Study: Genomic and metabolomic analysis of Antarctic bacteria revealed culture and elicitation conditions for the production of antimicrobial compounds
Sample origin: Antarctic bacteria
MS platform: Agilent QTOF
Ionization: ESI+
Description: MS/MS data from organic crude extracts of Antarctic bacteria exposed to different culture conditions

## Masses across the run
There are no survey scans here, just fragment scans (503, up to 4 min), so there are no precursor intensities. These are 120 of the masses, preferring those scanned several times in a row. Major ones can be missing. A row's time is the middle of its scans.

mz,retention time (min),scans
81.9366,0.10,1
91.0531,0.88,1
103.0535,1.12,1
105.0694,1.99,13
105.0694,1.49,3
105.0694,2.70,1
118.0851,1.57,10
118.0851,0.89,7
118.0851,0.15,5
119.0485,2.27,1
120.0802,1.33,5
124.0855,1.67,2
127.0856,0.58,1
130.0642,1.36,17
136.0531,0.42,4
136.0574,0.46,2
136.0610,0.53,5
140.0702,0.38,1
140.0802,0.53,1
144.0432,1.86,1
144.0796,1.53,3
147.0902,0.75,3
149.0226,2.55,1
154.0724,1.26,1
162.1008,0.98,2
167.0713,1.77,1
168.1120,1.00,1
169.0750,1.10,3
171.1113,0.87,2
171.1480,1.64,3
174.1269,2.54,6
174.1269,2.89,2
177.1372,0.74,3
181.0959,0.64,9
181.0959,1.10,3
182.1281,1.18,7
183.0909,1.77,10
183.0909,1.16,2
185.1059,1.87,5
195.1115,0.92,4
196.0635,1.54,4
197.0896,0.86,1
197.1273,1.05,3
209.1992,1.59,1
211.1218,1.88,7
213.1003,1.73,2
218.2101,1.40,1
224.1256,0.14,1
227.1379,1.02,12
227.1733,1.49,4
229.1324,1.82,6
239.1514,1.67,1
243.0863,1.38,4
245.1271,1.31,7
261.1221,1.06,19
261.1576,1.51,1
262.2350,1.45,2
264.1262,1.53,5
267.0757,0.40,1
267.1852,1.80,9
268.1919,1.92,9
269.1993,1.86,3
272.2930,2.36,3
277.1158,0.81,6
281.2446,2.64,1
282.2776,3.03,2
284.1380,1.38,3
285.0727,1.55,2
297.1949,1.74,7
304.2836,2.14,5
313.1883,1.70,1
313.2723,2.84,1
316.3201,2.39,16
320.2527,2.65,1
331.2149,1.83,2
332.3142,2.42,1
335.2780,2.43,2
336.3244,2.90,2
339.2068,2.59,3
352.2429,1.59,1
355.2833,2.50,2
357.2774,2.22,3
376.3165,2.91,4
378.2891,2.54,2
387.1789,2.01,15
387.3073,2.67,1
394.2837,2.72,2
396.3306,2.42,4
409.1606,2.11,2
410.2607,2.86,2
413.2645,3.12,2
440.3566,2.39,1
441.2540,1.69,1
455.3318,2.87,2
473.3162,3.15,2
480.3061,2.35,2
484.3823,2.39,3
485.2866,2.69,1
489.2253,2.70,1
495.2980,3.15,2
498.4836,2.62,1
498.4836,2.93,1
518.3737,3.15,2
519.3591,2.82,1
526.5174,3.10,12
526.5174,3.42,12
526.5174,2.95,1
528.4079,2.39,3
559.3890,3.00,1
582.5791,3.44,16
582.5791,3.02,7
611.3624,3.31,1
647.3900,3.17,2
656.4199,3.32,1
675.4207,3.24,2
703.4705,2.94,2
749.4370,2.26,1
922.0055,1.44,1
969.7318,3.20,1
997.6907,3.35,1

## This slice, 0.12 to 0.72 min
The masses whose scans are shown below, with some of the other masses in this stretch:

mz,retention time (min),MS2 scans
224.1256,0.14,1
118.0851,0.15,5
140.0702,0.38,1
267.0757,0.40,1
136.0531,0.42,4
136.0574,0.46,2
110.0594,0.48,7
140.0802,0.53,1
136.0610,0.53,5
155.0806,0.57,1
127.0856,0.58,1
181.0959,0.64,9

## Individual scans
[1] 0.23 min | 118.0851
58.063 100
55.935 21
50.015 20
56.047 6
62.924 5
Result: Best ion formula, uncertain: C5H12NO2+. Likely class: Carboxylic acids and derivatives.
Assigned peaks:
58.063 = C3H8N+

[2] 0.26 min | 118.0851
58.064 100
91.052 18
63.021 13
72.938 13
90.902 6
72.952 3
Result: Best ion formula, uncertain: C5H12NO2+.
Assigned peaks:
58.064 = C3H8N+

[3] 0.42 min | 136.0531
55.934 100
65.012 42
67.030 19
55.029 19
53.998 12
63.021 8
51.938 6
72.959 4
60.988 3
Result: By mass alone: 67.030 C3H3N2+.

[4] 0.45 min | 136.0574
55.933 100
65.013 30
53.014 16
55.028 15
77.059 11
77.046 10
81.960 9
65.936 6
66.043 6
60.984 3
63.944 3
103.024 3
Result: By mass alone: 55.028 C2H3N2+.

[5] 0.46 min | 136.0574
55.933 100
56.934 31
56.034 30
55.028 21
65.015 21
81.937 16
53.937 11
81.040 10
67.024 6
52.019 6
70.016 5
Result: By mass alone: 55.028 C2H3N2+.

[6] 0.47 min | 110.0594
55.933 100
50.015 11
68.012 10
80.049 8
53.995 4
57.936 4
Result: Ion C6H8NO+, likely [M+H]+ of C6H7NO; structure open. Some main peaks are unassigned, so the spectrum may be mixed.

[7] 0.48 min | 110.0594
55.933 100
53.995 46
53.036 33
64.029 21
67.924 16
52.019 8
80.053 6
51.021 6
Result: Composition C6H8NO+; not identified further. A better scan would help confirm this. Some main peaks are unassigned, so the spectrum may be mixed.

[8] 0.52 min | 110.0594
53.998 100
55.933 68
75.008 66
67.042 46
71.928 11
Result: Ion C6H8NO+, likely [M+H]+ of C6H7NO; structure open. Some main peaks are unassigned, so the spectrum may be mixed.

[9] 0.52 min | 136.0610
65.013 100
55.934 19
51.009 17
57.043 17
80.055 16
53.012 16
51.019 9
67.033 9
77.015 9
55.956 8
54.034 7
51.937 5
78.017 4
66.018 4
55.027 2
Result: Composition C5H6N5+; not identified further. A better scan would help confirm this.
Assigned peaks:
65.013 = C3HN2+
54.034 = C3H4N+
53.012 = C2HN2+

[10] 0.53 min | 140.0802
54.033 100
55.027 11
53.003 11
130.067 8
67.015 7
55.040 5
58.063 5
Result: Ion C6H10N3O+, likely [M+H]+ of C6H9N3O; structure open. A better scan would help confirm this.
Assigned peaks:
54.033 = C3H4N+
53.003 = C3HO+

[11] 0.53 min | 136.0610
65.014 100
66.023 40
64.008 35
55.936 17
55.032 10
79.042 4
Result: Composition C5H6N5+; not identified further. A better scan would help confirm this. Some main peaks are unassigned, so the spectrum may be mixed.

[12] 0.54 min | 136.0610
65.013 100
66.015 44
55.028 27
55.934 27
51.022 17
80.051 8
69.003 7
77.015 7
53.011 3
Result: Composition C5H6N5+; not identified further. A better scan would help confirm this.
Assigned peaks:
65.013 = C3HN2+
55.028 = C2H3N2+

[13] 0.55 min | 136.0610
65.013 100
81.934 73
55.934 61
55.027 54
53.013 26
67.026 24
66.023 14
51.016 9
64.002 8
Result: Best ion formula, uncertain: C5H6N5+. Some main peaks are unassigned, so the spectrum may be mixed.

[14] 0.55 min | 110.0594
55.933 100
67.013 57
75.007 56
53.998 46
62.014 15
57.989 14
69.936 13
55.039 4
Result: Ion C6H8NO+, likely [M+H]+ of C6H7NO; structure open. Some main peaks are unassigned, so the spectrum may be mixed.

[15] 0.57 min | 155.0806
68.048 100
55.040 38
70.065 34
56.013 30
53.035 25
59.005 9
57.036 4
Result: Ion C7H11N2O2+, likely [M+H]+ of C7H10N2O2; structure open.
Candidates for C7H10N2O2 [M+H]+, with the chance of each:
Cyclo-prolylglycine, O=C1NCC(=O)N2CCCC12 (0.33)
cyanomethyl pyrrolidine-2-carboxylate, N#CCOC(=O)C1CCCN1 (0.04)
none of these (0.63)
Assigned peaks:
70.065 = C4H8N+
68.048 = C4H6N+
56.013 = C2H2NO+

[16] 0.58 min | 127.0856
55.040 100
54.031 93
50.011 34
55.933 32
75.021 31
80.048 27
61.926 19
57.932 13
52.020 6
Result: Ion C6H11N2O+, likely [M+H]+ of C6H10N2O; structure open. Some main peaks are unassigned, so the spectrum may be mixed.

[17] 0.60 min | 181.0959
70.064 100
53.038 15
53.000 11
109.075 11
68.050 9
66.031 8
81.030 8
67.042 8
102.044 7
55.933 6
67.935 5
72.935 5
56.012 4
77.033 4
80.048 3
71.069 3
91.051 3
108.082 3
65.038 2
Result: Composition C9H13N2O2+; not identified further.
Assigned peaks:
109.075 = C6H9N2+
70.064 = C4H8N+
68.050 = C4H6N+
53.038 = C4H5+

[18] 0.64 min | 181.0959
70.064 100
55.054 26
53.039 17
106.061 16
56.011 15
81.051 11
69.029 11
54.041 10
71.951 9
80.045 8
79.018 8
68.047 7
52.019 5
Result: Composition C9H13N2O2+; not identified further. A better scan would help confirm this.
Assigned peaks:
79.018 = C5H3O+
70.064 = C4H8N+
55.054 = C4H7+
53.039 = C4H5+
52.019 = C3H2N+

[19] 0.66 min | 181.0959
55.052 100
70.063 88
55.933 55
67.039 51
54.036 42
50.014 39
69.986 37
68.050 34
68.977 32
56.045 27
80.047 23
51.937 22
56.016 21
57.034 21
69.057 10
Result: Composition C9H13N2O2+; not identified further. A better scan would help confirm this. Some main peaks are unassigned, so the spectrum may be mixed.

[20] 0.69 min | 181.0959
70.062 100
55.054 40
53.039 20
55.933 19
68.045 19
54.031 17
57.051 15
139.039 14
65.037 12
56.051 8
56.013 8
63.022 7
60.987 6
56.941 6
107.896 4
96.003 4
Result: Composition C9H13N2O2+; not identified further. A better scan would help confirm this. Some main peaks are unassigned, so the spectrum may be mixed.

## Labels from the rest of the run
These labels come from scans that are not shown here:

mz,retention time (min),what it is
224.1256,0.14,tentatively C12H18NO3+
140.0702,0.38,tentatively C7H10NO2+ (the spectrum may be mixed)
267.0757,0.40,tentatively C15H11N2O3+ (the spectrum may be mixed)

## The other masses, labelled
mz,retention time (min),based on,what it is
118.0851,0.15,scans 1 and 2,tentatively C5H12NO2+
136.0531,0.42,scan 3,unlabelled
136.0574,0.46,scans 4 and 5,unlabelled
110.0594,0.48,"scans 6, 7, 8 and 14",probably C6H7NO [M+H]+ (the spectrum may be mixed)
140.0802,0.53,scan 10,probably C6H9N3O [M+H]+
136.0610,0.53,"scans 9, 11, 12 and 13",probably C5H6N5+
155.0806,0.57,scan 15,probably C7H10N2O2 [M+H]+
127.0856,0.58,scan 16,probably C6H10N2O [M+H]+ (the spectrum may be mixed)
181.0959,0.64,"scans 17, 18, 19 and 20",C9H13N2O2+